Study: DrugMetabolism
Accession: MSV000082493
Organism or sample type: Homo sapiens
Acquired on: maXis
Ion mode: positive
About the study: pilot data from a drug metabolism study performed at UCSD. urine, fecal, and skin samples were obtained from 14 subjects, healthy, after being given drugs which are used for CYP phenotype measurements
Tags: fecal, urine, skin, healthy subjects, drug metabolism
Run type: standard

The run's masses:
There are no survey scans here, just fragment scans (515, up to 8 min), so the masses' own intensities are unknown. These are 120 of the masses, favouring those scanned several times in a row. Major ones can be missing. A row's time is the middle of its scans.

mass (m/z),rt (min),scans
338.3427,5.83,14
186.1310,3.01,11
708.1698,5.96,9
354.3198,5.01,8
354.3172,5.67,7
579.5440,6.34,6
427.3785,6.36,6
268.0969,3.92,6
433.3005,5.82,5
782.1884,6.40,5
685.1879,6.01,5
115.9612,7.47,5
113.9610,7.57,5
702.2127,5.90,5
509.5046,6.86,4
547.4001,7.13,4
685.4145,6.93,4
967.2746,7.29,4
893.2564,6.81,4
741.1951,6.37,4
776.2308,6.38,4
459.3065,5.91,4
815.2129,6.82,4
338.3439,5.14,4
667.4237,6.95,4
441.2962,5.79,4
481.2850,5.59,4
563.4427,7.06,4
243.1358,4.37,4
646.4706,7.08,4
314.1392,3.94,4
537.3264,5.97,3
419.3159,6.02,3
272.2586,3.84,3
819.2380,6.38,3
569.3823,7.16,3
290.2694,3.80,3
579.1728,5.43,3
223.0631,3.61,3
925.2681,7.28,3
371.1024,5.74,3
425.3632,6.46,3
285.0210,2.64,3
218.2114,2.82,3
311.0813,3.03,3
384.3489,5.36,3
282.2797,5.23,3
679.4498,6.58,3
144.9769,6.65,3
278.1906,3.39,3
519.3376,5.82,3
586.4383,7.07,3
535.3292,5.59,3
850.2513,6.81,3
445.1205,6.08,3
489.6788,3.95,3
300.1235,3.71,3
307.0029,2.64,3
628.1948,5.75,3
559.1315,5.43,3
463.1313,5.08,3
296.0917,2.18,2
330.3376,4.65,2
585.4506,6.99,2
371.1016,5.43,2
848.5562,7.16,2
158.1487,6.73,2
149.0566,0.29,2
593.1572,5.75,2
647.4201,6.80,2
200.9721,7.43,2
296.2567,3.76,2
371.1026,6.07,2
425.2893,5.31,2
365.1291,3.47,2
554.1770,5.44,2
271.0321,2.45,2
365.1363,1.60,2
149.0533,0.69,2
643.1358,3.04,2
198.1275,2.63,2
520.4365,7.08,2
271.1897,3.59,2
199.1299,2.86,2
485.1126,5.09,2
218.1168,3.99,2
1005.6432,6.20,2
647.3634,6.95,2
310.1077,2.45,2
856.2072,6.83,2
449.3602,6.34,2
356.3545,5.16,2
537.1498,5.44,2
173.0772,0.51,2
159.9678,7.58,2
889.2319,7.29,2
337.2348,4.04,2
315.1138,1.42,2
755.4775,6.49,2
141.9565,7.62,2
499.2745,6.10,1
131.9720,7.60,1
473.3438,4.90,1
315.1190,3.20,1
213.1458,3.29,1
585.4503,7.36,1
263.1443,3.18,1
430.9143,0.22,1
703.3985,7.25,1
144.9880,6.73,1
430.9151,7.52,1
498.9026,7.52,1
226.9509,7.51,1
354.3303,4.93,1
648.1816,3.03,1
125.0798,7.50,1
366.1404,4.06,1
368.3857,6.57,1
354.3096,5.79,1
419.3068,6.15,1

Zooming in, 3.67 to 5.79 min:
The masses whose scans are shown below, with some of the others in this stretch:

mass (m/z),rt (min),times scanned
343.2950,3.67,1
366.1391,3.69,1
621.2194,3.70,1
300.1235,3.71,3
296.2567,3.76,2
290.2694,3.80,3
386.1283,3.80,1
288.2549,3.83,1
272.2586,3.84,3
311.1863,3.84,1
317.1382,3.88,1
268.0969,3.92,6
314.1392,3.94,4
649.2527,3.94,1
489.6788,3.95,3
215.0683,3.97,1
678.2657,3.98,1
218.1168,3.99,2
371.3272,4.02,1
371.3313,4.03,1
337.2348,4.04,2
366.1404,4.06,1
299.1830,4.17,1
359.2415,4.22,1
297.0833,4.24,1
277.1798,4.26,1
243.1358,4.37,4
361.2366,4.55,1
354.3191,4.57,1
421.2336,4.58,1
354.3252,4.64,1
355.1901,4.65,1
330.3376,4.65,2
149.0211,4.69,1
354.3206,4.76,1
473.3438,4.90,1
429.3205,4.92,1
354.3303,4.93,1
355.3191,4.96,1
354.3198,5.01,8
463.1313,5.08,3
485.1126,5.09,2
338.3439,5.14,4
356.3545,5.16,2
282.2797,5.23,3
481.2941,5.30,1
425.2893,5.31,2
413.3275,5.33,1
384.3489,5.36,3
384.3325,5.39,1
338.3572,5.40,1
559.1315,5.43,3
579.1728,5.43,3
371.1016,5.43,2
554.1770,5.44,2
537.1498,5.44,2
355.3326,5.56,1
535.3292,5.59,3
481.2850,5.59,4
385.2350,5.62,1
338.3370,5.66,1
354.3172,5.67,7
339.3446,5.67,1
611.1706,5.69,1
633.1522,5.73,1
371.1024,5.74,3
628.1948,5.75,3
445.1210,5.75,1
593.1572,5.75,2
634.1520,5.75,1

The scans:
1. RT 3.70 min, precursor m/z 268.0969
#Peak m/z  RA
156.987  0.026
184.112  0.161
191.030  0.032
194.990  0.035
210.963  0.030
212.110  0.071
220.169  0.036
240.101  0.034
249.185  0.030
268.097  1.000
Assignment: Tentatively Coumarin 343, O=C(O)c1cc2cc3c4c(c2oc1=O)CCCN4CCC3 (C16H15NO4, [M+H-H2O]+).

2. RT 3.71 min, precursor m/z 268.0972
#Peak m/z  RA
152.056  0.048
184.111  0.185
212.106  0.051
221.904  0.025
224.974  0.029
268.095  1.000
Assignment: Tentative composition C16H14NO3+.
Peak formulas, by exact mass: 184.111: C13H14N+ (loss of C3O3); 212.106: C14H14NO+ (loss of C2O2); 268.095: C16H14NO3+ precursor

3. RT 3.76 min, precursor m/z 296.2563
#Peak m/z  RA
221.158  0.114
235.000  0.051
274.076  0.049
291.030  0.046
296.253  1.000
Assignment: Tentative composition C16H35NNaO2+. Another ion of the same compound would help confirm this.

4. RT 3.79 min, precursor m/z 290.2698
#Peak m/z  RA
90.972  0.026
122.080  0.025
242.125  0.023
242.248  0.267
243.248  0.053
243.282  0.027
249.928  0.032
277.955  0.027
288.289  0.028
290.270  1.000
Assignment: Tentative composition C16H36NO3+. A better scan would help confirm this.
Peak formulas, by exact mass: 122.080: C4H12NO3+; 242.248: C15H32NO+ (loss of CH4O2); 290.270: C16H36NO3+ precursor

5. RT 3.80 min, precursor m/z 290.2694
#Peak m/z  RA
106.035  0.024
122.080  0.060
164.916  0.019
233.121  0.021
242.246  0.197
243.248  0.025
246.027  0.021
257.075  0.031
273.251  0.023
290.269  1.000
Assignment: Tentative composition C16H36NO3+. A better scan would help confirm this.
Peak formulas, by exact mass: 122.080: C4H12NO3+; 242.246: C15H32NO+ (loss of CH4O2); 290.269: C16H36NO3+ precursor

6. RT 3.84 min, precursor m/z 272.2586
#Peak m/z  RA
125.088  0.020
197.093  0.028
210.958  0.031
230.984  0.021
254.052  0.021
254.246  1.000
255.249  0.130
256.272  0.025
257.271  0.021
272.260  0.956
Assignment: Ion formula C16H34NO2+; adduct and structure open. A better scan would help confirm this.
Peak formulas, by exact mass: 254.246: C16H32NO+ (loss of H2O); 272.260: C16H34NO2+ precursor
Structure candidates for C16H33NO2 [M+H]+, most likely first: 11% 3-dehydrohexadecasphinganine, CCCCCCCCCCCCCC(=O)C(N)CO; 89% other

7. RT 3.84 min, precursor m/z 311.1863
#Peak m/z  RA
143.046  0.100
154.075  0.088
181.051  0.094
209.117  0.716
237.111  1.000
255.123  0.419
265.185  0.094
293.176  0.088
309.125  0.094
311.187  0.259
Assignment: Tentative composition C17H27O5+. The call may need more than this one scan.
Peak formulas, by exact mass: 209.117: C12H17O3+; 237.111: C13H17O4+ (loss of C4H10O); 255.123: C13H19O5+ (loss of C4H8); 293.176: C17H25O4+ (loss of H2O); 311.187: C17H27O5+ precursor

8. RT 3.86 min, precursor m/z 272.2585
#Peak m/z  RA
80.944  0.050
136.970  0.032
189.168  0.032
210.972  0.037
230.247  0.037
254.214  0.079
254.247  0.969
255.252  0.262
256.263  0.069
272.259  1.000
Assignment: Ion formula C16H34NO2+; adduct and structure open. A better scan would help confirm this.
Peak formulas, by exact mass: 254.247: C16H32NO+ (loss of H2O); 272.259: C16H34NO2+ precursor
Structure candidates for C16H33NO2 [M+H]+, most likely first: 7% 3-dehydrohexadecasphinganine, CCCCCCCCCCCCCC(=O)C(N)CO; 93% other

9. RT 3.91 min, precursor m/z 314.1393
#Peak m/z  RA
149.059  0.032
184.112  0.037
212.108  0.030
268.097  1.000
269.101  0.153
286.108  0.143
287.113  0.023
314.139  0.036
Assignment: Likely Coumarin 314, CCOC(=O)c1cc2cc3c4c(c2oc1=O)CCCN4CCC3 (C18H19NO4, [M+H]+). Likely class: Coumarins and derivatives.
Peak formulas, by exact mass: 268.097: C16H14NO3+ (loss of C2H6O); 286.108: C16H16NO4+ (loss of C2H4); 314.139: C18H20NO4+ precursor
Structure candidates for C18H19NO4 [M+H]+, most likely first: 89% Coumarin 314, CCOC(=O)c1cc2cc3c4c(c2oc1=O)CCCN4CCC3; 11% other

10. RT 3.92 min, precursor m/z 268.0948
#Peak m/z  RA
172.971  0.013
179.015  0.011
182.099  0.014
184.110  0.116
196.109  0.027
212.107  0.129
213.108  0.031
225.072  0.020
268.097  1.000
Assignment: Tentative composition C16H14NO3+. Possibly formed in the source.
Peak formulas, by exact mass: 184.110: C13H14N+ (loss of C3O3); 212.107: C14H14NO+ (loss of C2O2); 268.097: C16H14NO3+ precursor

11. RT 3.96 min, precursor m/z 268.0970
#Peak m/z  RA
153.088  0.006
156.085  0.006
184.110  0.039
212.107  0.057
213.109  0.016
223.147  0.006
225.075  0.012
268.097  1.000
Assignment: Ion formula C16H14NO3+; adduct and structure open. Possibly formed in the source.
Peak formulas, by exact mass: 184.110: C13H14N+ (loss of C3O3); 212.107: C14H14NO+ (loss of C2O2); 268.097: C16H14NO3+ precursor

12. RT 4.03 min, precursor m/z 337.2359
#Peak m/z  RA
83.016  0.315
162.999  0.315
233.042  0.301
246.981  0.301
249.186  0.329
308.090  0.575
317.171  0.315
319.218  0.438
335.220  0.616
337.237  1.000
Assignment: Tentative composition C20H33O4+. A better scan would help confirm this.

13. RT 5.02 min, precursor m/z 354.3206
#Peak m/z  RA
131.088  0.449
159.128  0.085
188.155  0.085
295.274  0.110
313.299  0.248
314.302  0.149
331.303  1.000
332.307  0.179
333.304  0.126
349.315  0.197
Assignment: No annotation.

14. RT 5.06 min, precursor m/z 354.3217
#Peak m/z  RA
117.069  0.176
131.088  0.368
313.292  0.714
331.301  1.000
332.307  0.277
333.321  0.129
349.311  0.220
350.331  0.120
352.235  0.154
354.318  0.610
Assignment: Unknown.

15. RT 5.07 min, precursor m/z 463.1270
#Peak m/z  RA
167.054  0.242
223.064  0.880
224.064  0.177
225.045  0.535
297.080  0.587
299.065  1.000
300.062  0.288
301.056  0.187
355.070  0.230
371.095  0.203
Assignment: No confident match or formula.

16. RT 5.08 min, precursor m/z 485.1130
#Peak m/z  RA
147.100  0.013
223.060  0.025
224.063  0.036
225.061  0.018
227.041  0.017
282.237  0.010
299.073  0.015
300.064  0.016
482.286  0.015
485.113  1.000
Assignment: Ion formula C23H21F3N2NaO3S+; adduct and structure open. Another ion of the same compound would help confirm this.
Peak formulas, by exact mass: 147.100: C7H15O3+; 224.063: C10H10F3NNa+; 485.113: C23H21F3N2NaO3S+ precursor

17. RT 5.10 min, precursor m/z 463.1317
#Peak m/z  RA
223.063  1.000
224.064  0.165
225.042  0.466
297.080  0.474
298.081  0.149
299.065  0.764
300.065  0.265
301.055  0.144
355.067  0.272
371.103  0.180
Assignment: Likely siloxane background ion.

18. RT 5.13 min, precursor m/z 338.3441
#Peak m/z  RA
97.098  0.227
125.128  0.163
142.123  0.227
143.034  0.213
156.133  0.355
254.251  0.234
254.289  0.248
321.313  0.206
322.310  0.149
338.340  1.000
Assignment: Tentative composition C22H44NO+. The call may need more than this one scan.

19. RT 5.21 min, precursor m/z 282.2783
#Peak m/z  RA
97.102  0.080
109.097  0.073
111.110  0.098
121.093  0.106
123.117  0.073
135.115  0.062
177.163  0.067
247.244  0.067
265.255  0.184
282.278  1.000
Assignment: Tentative composition C18H36NO+.

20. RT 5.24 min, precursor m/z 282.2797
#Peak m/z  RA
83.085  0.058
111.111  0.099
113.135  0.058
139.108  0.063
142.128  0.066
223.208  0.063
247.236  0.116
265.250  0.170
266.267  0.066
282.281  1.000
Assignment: Ion formula C18H36NO+; adduct and structure open.

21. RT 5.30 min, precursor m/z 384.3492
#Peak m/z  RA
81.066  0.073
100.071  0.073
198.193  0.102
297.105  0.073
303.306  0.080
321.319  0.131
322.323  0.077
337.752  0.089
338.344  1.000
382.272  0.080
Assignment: Tentative composition C23H46NO3+. A better scan would help confirm this.
Peak formulas, by exact mass: 303.306: C22H39+; 338.344: C22H44NO+ (loss of CH2O2)

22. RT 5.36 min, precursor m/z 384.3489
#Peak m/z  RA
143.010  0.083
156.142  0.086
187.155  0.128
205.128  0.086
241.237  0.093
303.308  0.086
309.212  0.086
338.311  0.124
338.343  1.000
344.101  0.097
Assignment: Tentative composition C23H46NO3+.
Peak formulas, by exact mass: 338.343: C22H44NO+ (loss of CH2O2)

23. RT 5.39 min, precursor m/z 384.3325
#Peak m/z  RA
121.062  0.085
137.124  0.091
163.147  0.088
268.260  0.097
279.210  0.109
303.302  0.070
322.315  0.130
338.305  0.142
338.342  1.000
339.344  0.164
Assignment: No annotation.

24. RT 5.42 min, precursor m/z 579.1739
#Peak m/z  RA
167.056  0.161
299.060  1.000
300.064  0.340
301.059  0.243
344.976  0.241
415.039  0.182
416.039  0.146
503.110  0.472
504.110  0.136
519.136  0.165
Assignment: Likely siloxane background ion.

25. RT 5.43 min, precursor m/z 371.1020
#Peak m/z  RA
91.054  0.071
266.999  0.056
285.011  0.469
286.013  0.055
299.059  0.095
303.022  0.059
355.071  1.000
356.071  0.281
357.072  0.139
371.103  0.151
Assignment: Likely siloxane background ion.

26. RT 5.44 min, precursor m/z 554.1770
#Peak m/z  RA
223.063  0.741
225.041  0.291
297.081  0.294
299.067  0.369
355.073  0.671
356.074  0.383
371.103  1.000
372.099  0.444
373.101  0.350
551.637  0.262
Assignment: Likely siloxane background ion.

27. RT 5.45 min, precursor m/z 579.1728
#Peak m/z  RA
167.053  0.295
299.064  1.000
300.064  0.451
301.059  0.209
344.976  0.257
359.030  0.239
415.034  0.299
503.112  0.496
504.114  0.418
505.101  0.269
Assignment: Likely siloxane background ion. A better scan would help confirm this.

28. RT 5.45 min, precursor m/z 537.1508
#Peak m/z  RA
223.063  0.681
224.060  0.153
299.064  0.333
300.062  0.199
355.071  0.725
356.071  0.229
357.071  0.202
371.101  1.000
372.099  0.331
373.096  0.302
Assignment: Likely siloxane background ion.

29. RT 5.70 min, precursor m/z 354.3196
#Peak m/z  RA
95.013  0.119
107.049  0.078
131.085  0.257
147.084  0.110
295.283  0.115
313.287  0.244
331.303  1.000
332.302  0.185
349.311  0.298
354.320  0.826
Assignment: Fragments with one fitting formula: 95.013 C5H3O2+.

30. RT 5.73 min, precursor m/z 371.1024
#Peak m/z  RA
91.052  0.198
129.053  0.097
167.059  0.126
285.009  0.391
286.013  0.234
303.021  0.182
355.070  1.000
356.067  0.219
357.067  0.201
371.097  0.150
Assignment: Likely siloxane background ion.

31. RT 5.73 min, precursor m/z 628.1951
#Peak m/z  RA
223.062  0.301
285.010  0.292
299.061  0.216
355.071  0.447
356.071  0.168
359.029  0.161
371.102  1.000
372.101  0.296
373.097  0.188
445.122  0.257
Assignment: Likely siloxane background ion.

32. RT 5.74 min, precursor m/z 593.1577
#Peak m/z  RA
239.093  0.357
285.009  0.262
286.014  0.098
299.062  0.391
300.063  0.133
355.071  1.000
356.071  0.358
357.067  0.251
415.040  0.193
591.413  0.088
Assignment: Likely siloxane background ion.

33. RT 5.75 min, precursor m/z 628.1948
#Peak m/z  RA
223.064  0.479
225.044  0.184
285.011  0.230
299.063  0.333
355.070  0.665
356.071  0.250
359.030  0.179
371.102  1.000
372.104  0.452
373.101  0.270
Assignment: Likely siloxane background ion.

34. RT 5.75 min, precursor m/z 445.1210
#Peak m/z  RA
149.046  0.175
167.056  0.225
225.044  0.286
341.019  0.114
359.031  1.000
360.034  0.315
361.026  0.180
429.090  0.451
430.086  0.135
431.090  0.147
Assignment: Likely siloxane background ion.

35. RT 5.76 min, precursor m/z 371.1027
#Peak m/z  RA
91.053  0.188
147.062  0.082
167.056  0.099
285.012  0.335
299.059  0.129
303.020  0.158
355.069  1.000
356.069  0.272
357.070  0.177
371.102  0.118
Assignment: Likely siloxane background ion.

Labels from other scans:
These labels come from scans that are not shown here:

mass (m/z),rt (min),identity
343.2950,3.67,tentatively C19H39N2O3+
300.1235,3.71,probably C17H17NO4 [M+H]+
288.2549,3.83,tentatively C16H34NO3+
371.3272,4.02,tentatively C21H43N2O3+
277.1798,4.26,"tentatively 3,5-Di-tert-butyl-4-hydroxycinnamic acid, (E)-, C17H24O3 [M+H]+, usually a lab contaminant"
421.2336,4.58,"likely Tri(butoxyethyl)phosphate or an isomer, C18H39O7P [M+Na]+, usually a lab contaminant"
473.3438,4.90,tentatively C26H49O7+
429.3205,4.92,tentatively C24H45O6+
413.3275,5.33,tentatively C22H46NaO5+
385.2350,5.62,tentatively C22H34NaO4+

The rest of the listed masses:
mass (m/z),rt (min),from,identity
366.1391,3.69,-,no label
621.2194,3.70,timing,probably [2M+Na]+ of the molecule that gives 300.1235 (C17H17NO4)
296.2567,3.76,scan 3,tentatively C16H35NNaO2+
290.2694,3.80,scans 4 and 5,tentatively C16H36NO3+
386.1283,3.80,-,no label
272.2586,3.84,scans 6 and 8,probably C16H34NO2+
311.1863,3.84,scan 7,tentatively C17H27O5+
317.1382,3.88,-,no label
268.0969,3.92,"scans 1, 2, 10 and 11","tentatively Coumarin 343, C16H15NO4 [M+H-H2O]+, usually a lab contaminant"
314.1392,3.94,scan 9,"likely Coumarin 314, C18H19NO4 [M+H]+, usually a lab contaminant"
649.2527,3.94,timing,"probably [2M+Na]+ of the molecule that gives 314.1392 (likely Coumarin 314), usually a lab contaminant"
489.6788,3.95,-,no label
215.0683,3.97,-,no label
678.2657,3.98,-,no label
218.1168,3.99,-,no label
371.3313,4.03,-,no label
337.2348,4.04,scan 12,tentatively C20H33O4+
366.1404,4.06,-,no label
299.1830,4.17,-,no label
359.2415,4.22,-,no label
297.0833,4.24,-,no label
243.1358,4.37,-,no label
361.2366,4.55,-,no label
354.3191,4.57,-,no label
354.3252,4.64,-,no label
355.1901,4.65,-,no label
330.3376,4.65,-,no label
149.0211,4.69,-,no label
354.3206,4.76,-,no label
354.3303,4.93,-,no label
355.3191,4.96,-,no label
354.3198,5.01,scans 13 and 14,no label
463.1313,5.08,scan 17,probably a siloxane background ion
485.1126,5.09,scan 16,probably C23H21F3N2NaO3S+
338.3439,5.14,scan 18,tentatively C22H44NO+
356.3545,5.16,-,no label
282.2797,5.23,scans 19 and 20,tentatively C18H36NO+
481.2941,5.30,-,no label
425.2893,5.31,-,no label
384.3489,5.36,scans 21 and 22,tentatively C23H46NO3+
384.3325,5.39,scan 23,no label
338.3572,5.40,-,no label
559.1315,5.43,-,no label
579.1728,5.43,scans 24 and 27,probably a siloxane background ion
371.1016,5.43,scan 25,probably a siloxane background ion
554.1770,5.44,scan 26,probably a siloxane background ion
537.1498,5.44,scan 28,probably a siloxane background ion
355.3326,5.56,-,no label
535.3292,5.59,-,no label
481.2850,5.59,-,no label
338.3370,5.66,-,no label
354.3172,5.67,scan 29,no label
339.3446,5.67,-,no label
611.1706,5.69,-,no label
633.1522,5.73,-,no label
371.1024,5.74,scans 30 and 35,probably a siloxane background ion
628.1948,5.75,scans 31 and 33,probably a siloxane background ion
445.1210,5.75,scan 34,probably a siloxane background ion
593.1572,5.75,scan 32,probably a siloxane background ion
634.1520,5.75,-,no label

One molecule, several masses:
- At 3.71 min, 2 masses probably come from one molecule, C17H17NO4: 300.1235 [M+H]+ and 621.2194 [2M+Na]+.
- At 3.94 min, 2 masses probably come from one molecule, likely Coumarin 314 (C18H19NO4), usually a lab contaminant: 314.1392 [M+H]+ and 649.2527 [2M+Na]+.